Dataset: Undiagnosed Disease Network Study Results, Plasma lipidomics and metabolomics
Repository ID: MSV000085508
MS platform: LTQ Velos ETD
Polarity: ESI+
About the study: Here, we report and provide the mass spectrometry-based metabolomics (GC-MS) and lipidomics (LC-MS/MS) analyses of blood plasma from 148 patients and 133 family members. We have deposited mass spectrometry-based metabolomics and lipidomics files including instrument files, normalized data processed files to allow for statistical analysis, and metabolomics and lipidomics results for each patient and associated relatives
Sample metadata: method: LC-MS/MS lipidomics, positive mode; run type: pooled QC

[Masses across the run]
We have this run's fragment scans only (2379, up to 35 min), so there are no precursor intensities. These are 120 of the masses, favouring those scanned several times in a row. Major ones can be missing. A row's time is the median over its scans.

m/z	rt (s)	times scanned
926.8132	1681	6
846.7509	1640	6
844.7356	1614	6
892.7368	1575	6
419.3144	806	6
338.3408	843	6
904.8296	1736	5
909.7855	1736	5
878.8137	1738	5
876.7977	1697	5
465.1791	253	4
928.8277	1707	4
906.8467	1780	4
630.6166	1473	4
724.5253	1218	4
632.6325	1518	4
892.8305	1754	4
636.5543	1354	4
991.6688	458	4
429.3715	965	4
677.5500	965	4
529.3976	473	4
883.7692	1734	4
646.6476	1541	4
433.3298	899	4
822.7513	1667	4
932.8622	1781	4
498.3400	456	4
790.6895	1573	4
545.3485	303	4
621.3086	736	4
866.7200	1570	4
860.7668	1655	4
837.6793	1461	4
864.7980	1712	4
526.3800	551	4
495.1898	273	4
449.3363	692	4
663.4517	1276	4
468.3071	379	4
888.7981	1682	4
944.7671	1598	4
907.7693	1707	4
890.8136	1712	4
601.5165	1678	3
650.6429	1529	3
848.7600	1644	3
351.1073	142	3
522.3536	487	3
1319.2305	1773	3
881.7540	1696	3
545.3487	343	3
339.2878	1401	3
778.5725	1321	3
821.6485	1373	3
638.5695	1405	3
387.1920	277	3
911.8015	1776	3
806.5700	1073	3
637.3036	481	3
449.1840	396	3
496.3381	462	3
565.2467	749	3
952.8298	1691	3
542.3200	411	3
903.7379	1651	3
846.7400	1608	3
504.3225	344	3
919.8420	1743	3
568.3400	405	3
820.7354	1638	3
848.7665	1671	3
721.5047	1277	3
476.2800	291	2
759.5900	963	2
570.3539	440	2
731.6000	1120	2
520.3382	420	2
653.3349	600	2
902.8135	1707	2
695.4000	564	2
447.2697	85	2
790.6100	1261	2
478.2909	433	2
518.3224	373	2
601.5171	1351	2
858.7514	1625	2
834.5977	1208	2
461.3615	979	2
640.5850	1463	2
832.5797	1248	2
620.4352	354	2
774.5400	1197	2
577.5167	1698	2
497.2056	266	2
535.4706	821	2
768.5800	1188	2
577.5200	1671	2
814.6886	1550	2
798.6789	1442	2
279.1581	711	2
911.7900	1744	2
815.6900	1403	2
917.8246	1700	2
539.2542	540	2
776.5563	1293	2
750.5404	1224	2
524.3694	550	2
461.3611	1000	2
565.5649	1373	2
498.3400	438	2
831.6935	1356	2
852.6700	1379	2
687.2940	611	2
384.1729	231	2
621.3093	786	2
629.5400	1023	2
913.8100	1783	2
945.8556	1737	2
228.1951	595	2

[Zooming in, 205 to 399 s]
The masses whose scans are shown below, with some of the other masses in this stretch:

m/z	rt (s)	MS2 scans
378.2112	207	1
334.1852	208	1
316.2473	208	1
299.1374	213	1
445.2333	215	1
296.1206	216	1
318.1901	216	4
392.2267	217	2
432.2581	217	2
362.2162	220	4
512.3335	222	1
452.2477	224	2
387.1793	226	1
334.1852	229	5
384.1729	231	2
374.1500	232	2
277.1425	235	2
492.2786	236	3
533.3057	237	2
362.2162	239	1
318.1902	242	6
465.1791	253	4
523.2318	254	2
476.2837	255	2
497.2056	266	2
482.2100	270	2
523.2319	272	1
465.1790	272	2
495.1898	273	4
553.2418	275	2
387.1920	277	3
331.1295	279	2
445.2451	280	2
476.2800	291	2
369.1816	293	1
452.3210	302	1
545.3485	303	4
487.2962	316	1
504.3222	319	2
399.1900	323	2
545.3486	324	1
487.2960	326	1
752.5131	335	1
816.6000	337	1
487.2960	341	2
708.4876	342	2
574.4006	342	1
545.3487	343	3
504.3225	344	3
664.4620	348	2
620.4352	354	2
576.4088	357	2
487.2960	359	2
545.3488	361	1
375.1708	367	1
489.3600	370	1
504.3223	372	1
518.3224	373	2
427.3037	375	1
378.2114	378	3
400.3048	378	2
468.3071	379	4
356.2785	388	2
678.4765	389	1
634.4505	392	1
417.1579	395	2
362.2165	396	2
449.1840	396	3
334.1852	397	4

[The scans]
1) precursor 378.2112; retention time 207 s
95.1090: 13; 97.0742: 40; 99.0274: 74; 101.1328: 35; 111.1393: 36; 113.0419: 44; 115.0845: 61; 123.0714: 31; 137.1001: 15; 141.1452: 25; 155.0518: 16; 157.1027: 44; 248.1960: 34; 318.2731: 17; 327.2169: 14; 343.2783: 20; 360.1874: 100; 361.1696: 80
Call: Ion formula probably C17H32NO8+. A better scan would help confirm this.

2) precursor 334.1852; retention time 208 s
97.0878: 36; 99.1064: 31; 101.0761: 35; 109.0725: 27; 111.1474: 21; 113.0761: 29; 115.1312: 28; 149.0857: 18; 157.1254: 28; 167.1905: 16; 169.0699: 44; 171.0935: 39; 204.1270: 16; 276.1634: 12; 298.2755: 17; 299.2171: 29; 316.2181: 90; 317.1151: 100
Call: Composition C15H28NO7+; not identified further. A better scan would help confirm this. Some main peaks are unassigned, so the spectrum may be mixed.

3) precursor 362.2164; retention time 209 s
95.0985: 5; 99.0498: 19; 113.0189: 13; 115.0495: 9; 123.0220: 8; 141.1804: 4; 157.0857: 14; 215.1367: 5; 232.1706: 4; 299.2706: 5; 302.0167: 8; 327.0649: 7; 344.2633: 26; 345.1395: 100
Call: Composition C17H32NO7+; not identified further. A better scan would help confirm this. Some main peaks are unassigned, so the spectrum may be mixed.

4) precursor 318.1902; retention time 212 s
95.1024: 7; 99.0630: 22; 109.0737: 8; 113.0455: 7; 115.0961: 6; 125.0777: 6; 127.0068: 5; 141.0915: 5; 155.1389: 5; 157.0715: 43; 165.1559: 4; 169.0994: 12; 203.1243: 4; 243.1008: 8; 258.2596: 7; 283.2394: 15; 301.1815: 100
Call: Composition C15H28NO6+; not identified further. A better scan would help confirm this. Some main peaks are unassigned, so the spectrum may be mixed.

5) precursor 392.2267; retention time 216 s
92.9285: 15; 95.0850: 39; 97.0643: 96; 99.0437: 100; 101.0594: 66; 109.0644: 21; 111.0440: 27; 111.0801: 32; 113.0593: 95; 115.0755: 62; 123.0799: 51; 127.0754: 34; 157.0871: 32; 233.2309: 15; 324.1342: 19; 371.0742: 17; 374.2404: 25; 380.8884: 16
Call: Ion formula probably C18H34NO8+.
Peak formulas, by exact mass:
- m/z 95.0850 C7H11+
- m/z 97.0643 C6H9O+
- m/z 99.0437 C5H7O2+
- m/z 101.0594 C5H9O2+
- m/z 109.0644 C7H9O+
- m/z 111.0440 C6H7O2+
- m/z 111.0801 C7H11O+
- m/z 113.0593 C6H9O2+
- m/z 115.0755 C6H11O2+
- m/z 123.0799 C8H11O+
- m/z 127.0754 C7H11O2+

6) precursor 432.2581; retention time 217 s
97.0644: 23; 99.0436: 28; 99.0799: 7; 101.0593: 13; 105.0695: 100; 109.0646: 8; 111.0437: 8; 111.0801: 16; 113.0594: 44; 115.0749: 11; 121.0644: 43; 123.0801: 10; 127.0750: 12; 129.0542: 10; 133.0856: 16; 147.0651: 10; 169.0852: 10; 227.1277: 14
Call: C21H38NO8+; most likely C21H34O8 as [M+NH4]+. No structure assigned. A better scan would help confirm this.
Peak formulas, by exact mass:
- m/z 97.0644 C6H9O+
- m/z 99.0436 C5H7O2+
- m/z 99.0799 C6H11O+
- m/z 101.0593 C5H9O2+
- m/z 105.0695 C8H9+
- m/z 109.0646 C7H9O+
- m/z 111.0437 C6H7O2+
- m/z 111.0801 C7H11O+
- m/z 113.0594 C6H9O2+
- m/z 115.0749 C6H11O2+
- m/z 121.0644 C8H9O+
- m/z 123.0801 C8H11O+
- m/z 127.0750 C7H11O2+
- m/z 129.0542 C6H9O3+
- m/z 133.0856 C6H13O3+
- m/z 147.0651 C6H11O4+
- m/z 169.0852 C9H13O3+
- m/z 227.1277 C12H19O4+

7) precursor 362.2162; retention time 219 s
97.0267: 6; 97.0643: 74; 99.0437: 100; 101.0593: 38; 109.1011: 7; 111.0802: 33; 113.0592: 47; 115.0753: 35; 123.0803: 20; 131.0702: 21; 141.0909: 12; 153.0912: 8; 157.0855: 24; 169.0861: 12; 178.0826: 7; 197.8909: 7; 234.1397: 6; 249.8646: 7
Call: C17H32NO7+; most likely C17H28O7 as [M+NH4]+. No structure assigned.
Peak formulas, by exact mass:
- m/z 97.0643 C6H9O+
- m/z 99.0437 C5H7O2+
- m/z 101.0593 C5H9O2+
- m/z 109.1011 C8H13+
- m/z 111.0802 C7H11O+
- m/z 113.0592 C6H9O2+
- m/z 115.0753 C6H11O2+
- m/z 123.0803 C8H11O+
- m/z 131.0702 C6H11O3+
- m/z 141.0909 C8H13O2+
- m/z 153.0912 C9H13O2+
- m/z 157.0855 C8H13O3+
- m/z 169.0861 C9H13O3+ (loss of C8H19NO4)

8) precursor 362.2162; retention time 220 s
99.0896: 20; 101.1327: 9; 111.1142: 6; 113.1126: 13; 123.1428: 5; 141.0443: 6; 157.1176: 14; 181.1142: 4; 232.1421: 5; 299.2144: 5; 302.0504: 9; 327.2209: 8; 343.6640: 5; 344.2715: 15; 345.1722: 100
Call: Composition C17H32NO7+; not identified further. A better scan would help confirm this. Some main peaks are unassigned, so the spectrum may be mixed.

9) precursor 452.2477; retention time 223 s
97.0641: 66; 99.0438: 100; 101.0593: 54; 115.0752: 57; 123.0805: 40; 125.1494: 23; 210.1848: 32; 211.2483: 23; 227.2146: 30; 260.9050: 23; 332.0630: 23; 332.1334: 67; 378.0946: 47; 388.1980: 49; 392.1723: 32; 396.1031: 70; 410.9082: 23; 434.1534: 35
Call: Low-mass fragments fit 123.0805 C8H11O+, 115.0752 C6H11O2+, 101.0593 C5H9O2+, 99.0438 C5H7O2+.

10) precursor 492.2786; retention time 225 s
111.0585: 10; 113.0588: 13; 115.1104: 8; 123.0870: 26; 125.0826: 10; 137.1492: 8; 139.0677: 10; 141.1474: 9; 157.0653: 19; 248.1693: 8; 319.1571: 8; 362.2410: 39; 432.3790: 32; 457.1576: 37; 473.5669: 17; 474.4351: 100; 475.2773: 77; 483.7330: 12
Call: Ion formula probably C23H42NO10+. A better scan would help confirm this.

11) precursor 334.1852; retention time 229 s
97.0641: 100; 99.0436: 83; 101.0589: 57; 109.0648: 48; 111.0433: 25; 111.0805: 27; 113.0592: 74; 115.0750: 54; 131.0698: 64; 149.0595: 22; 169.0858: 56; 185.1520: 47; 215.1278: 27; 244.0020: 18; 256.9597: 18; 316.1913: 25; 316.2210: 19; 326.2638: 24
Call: C15H28NO7+; most likely C15H24O7 as [M+NH4]+. No structure assigned. A better scan would help confirm this.
Peak formulas, by exact mass:
- m/z 97.0641 C6H9O+
- m/z 99.0436 C5H7O2+
- m/z 101.0589 C5H9O2+
- m/z 109.0648 C7H9O+
- m/z 111.0433 C6H7O2+
- m/z 111.0805 C7H11O+
- m/z 113.0592 C6H9O2+
- m/z 115.0750 C6H11O2+
- m/z 131.0698 C6H11O3+
- m/z 149.0595 C9H9O2+
- m/z 169.0858 C9H13O3+ (loss of C6H15NO4)
- m/z 215.1278 C11H19O4+ (loss of C4H9NO3)

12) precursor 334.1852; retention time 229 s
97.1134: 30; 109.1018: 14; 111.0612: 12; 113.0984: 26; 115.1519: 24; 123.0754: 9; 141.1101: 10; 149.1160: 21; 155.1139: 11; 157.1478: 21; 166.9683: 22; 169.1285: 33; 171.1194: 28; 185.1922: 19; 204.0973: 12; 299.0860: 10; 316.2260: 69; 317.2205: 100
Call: Composition C15H28NO7+; not identified further. A better scan would help confirm this. Some main peaks are unassigned, so the spectrum may be mixed.

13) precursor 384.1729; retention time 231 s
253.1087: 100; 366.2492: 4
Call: Ion formula probably C21H26N3O2S+.
Peak formulas, by exact mass:
- m/z 253.1087 C16H15NO2+•
Structure candidates for C21H25N3O2S [M+H]+, most likely first:
- Cc1cc(-c2csc(NCC(C)C)n2)c(C)n1-c1ccc2c(c1)OCCO2 (0.30)
- not listed (0.70)

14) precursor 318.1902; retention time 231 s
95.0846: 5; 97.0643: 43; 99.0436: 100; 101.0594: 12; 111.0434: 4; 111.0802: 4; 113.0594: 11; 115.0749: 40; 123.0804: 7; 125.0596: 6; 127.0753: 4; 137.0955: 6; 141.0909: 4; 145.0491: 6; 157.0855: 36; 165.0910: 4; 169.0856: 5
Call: C15H28NO6+; most likely C15H24O6 as [M+NH4]+. No structure assigned.
Peak formulas, by exact mass:
- m/z 95.0846 C7H11+
- m/z 97.0643 C6H9O+
- m/z 99.0436 C5H7O2+
- m/z 101.0594 C5H9O2+
- m/z 111.0434 C6H7O2+
- m/z 111.0802 C7H11O+
- m/z 113.0594 C6H9O2+
- m/z 115.0749 C6H11O2+
- m/z 123.0804 C8H11O+ (loss of C7H17NO5)
- m/z 125.0596 C7H9O2+ (loss of C8H19NO4)
- m/z 127.0753 C7H11O2+ (loss of C8H17NO4)
- m/z 137.0955 C9H13O+ (loss of C6H15NO5)
- m/z 141.0909 C8H13O2+ (loss of C7H15NO4)
- m/z 145.0491 C6H9O4+ (loss of C9H19NO2)
- m/z 157.0855 C8H13O3+ (loss of C7H15NO3)
- m/z 165.0910 C10H13O2+
- m/z 169.0856 C9H13O3+ (loss of C6H15NO3)
Structure candidates for C15H24O6 [M+NH4]+, most likely first:
- CC=COC1C(C2COC(C)(C)O2)OC2OC(C)(C)OC21 (0.11)
- not listed (0.89)

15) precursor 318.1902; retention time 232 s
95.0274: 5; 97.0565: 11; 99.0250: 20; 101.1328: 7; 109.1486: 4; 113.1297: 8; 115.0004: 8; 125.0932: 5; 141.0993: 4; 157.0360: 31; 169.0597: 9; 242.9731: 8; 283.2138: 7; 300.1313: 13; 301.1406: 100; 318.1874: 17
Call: Composition C15H28NO6+; not identified further. A better scan would help confirm this. Some main peaks are unassigned, so the spectrum may be mixed.

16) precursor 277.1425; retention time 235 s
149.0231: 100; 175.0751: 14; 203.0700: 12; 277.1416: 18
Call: C16H21O4+; most likely C16H20O4 as [M+H]+. No structure assigned.
Peak formulas, by exact mass:
- m/z 149.0231 C8H5O3+ (loss of C8H16O)
- m/z 175.0751 C11H11O2+ (loss of C5H10O2)
- m/z 203.0700 C12H11O3+ (loss of C4H10O)
- m/z 277.1416 precursor

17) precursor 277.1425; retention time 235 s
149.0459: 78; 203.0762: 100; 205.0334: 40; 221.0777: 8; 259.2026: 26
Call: Composition C16H21O4+; not identified further. A better scan would help confirm this. Some main peaks are unassigned, so the spectrum may be mixed.

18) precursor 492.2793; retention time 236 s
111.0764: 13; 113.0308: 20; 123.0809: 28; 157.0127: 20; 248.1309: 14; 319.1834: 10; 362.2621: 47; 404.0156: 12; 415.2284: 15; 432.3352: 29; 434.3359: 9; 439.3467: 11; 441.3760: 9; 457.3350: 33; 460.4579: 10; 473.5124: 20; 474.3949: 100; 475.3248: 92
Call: Composition C23H42NO10+; not identified further. A better scan would help confirm this.

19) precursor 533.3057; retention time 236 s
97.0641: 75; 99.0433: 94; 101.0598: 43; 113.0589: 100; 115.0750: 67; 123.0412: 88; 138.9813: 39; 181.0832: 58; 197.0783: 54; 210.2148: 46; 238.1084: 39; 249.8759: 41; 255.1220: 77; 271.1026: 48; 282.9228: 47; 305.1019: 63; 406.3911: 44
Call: Ion formula probably C25H45N2O10+. This ion alone may not settle the call.

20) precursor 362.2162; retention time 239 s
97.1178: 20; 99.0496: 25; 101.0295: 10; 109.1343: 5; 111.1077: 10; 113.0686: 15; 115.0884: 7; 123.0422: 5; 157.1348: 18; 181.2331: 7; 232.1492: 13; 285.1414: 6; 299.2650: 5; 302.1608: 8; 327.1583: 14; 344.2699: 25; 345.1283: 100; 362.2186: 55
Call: Composition C17H32NO7+; not identified further. A better scan would help confirm this. Some main peaks are unassigned, so the spectrum may be mixed.

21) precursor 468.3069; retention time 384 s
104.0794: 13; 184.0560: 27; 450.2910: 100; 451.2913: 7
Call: Composition C22H47NO7P+; not identified further. A better scan would help confirm this.

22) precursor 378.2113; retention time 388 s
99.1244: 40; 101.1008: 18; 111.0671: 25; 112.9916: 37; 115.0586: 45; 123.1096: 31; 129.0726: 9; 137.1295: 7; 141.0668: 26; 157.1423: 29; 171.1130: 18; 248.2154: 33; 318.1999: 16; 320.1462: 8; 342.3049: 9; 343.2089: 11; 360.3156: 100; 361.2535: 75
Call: Low-mass fragments fit 171.1130 C8H15N2O2+.

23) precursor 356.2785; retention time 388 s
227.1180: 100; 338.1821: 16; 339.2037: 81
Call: Ion formula probably C20H38NO4+. A better scan would help confirm this. Some main peaks are unassigned, so the spectrum may be mixed.

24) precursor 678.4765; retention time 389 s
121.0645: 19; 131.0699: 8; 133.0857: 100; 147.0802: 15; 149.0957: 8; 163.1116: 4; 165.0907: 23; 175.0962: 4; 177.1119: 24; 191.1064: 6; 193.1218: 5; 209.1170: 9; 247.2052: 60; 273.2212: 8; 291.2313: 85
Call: [M+NH4]+ of C35H64O11; a weak lead is CCCCCCCCCc1ccc(OCCOCCOCCOCCOCCOCCOCCOCCOCCOCCO)cc1 or something close to it. Class: Phenol ethers.
Peak formulas, by exact mass:
- m/z 121.0645 C8H9O+
- m/z 131.0699 C6H11O3+
- m/z 133.0857 C6H13O3+
- m/z 147.0802 C10H11O+
- m/z 149.0957 C10H13O+
- m/z 163.1116 C11H15O+
- m/z 165.0907 C10H13O2+
- m/z 175.0962 C8H15O4+
- m/z 177.1119 C8H17O4+
- m/z 191.1064 C12H15O2+
- m/z 193.1218 C12H17O2+
- m/z 209.1170 C12H17O3+
- m/z 247.2052 C17H27O+
- m/z 273.2212 C19H29O+
- m/z 291.2313 C19H31O2+
Structure candidates for C35H64O11 [M+NH4]+, most likely first:
- CCCCCCCCCc1ccc(OCCOCCOCCOCCOCCOCCOCCOCCOCCOCCO)cc1 (0.34)
- CC(C)CC(C)CC(C)c1ccc(OCCOCCOCCOCCOCCOCCOCCOCCOCCOCCO)cc1 (0.06)
- CCC(C)CCC(CC)c1ccc(OCCOCCOCCOCCOCCOCCOCCOCCOCCOCCO)cc1 (0.06)
- CCCCCCC(C)(C)c1ccc(OCCOCCOCCOCCOCCOCCOCCOCCOCCOCCO)cc1 (0.04)
- CC(C)CCCCCCc1ccc(OCCOCCOCCOCCOCCOCCOCCOCCOCCOCCO)cc1 (0.03)
- not listed (0.47)

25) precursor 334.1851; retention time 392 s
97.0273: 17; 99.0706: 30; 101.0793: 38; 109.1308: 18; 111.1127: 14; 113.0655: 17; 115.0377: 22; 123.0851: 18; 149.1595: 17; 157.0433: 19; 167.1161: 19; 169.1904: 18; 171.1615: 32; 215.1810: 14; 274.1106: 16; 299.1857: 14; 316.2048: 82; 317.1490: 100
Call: Composition C15H28NO7+; not identified further. A better scan would help confirm this.

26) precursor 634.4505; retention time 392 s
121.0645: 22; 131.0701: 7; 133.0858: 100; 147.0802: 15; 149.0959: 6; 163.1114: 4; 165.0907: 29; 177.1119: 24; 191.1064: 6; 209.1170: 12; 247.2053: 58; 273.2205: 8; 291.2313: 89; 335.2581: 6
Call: Tentatively Nonoxynol-9, CCCCCCCCCc1ccc(OCCOCCOCCOCCOCCOCCOCCOCCOCCO)cc1 (C33H60O10, [M+NH4]+). Class: Phenol ethers.
Peak formulas, by exact mass:
- m/z 121.0645 C8H9O+
- m/z 131.0701 C6H11O3+
- m/z 133.0858 C6H13O3+
- m/z 147.0802 C10H11O+
- m/z 149.0959 C10H13O+
- m/z 163.1114 C11H15O+
- m/z 165.0907 C10H13O2+
- m/z 177.1119 C8H17O4+
- m/z 191.1064 C12H15O2+
- m/z 209.1170 C12H17O3+
- m/z 247.2053 C17H27O+
- m/z 273.2205 C19H29O+
- m/z 291.2313 C19H31O2+
- m/z 335.2581 C21H35O3+
Structure candidates for C33H60O10 [M+NH4]+, most likely first:
- Nonoxynol-9, CCCCCCCCCc1ccc(OCCOCCOCCOCCOCCOCCOCCOCCOCCO)cc1 (0.52)
- CCC(C)CCC(CC)c1ccc(OCCOCCOCCOCCOCCOCCOCCOCCOCCO)cc1 (0.07)
- CCC(C)CC(C)(CC)c1ccc(OCCOCCOCCOCCOCCOCCOCCOCCOCCO)cc1 (0.06)
- CCCCCCC(C)(C)c1ccc(OCCOCCOCCOCCOCCOCCOCCOCCOCCO)cc1 (0.05)
- not listed (0.30)

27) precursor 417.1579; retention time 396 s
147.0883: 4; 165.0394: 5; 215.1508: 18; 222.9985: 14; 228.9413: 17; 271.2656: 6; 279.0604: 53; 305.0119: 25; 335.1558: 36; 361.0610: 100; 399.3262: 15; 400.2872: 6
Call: Ion formula probably C19H31O6P2+. A better scan would help confirm this.

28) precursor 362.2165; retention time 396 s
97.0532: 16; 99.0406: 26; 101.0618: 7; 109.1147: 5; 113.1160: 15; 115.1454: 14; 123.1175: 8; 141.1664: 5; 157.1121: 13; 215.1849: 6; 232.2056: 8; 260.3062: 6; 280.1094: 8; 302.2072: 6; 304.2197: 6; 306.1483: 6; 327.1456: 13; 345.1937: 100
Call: Composition C17H32NO7+; not identified further. A better scan would help confirm this.

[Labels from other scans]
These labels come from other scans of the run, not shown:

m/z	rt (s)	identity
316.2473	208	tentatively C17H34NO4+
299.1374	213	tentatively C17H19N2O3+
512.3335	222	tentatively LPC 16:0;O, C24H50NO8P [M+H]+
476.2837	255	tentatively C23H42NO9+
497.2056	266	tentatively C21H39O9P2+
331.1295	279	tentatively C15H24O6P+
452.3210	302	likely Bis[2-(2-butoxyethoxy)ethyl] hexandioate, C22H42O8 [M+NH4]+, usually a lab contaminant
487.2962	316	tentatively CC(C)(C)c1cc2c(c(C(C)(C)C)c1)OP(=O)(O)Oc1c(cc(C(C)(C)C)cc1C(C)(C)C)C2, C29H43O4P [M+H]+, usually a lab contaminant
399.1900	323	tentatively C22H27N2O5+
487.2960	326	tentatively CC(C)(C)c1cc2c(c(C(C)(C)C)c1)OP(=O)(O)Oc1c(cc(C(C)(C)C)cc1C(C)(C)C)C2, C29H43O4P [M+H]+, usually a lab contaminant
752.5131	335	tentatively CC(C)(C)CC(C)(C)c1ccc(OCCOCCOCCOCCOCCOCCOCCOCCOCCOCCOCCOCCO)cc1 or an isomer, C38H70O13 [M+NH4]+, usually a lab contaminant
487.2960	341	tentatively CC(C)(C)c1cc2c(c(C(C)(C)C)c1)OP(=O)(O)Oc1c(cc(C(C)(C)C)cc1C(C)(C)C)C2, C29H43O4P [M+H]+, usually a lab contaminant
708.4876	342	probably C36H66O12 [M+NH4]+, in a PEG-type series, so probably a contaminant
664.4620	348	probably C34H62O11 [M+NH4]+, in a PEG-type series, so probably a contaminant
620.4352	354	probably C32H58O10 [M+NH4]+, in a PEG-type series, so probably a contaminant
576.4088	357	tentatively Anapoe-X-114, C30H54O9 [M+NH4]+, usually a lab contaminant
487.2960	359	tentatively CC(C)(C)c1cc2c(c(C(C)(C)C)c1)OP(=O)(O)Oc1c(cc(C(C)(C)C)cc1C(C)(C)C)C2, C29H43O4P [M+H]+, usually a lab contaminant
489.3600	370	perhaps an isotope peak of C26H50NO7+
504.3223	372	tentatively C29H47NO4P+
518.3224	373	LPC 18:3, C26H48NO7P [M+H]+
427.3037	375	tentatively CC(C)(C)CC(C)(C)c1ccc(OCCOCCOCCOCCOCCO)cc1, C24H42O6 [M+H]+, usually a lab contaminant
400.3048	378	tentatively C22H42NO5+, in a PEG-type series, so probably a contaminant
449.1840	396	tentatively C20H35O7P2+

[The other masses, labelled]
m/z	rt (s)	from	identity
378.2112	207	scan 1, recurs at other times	tentatively C17H32NO8+ (perhaps background, or a peak's tail)
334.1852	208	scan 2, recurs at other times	probably C15H28NO7+ (the spectrum may be mixed) (perhaps background, or a peak's tail)
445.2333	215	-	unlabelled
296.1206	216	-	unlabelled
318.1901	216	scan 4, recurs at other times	probably C15H28NO6+ (the spectrum may be mixed) (perhaps background, or a peak's tail)
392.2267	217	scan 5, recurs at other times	tentatively C18H34NO8+ (perhaps background, or a peak's tail)
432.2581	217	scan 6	probably C21H34O8 [M+NH4]+
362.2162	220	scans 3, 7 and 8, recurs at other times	probably C17H28O7 [M+NH4]+ (perhaps background, or a peak's tail)
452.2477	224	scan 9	unlabelled
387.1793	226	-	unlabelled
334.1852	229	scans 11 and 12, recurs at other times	probably C15H24O7 [M+NH4]+ (perhaps background, or a peak's tail)
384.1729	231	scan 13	tentatively C21H26N3O2S+
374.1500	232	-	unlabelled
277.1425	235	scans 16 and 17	probably C16H20O4 [M+H]+
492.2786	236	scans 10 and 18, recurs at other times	tentatively C23H42NO10+ (perhaps background, or a peak's tail)
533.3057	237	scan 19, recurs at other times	tentatively C25H45N2O10+ (perhaps background, or a peak's tail)
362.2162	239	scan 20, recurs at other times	probably C17H32NO7+ (the spectrum may be mixed) (perhaps background, or a peak's tail)
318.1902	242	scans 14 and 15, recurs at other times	probably C15H24O6 [M+NH4]+ (perhaps background, or a peak's tail)
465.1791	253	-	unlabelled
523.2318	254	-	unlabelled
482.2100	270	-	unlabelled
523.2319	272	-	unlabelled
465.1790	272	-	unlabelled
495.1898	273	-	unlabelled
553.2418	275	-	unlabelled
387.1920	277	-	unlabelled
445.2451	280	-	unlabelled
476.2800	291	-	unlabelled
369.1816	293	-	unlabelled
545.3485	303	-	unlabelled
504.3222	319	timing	probably [M+NH4]+ of the molecule that gives 487.2962 (C29H43O4P), usually a lab contaminant
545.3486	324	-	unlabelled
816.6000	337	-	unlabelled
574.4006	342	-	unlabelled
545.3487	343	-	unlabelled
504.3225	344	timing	probably [M+NH4]+ of the molecule that gives 487.2960 (C29H43O4P), usually a lab contaminant
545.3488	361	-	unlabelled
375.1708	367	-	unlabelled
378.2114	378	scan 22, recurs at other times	unlabelled (perhaps background, or a peak's tail)
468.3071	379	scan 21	probably C22H47NO7P+
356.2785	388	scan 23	tentatively C20H38NO4+ (the spectrum may be mixed), in a PEG-type series, so probably a contaminant
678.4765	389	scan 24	tentatively CCCCCCCCCc1ccc(OCCOCCOCCOCCOCCOCCOCCOCCOCCOCCO)cc1 or an isomer, C35H64O11 [M+NH4]+, usually a lab contaminant
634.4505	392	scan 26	tentatively Nonoxynol-9, C33H60O10 [M+NH4]+, usually a lab contaminant
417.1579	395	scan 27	tentatively C19H31O6P2+
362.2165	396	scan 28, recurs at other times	probably C17H32NO7+ (perhaps background, or a peak's tail)
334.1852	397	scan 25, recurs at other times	probably C15H28NO7+ (perhaps background, or a peak's tail)

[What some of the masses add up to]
- At 316 s, 2 masses probably come from one molecule, tentatively CC(C)(C)c1cc2c(c(C(C)(C)C)c1)OP(=O)(O)Oc1c(cc(C(C)(C)C)cc1C(C)(C)C)C2 (C29H43O4P), usually a lab contaminant: 487.2962 [M+H]+ and 504.3222 [M+NH4]+.
- At 341 s, 2 masses probably come from one molecule, tentatively CC(C)(C)c1cc2c(c(C(C)(C)C)c1)OP(=O)(O)Oc1c(cc(C(C)(C)C)cc1C(C)(C)C)C2 (C29H43O4P), usually a lab contaminant: 487.2960 [M+H]+ and 504.3225 [M+NH4]+.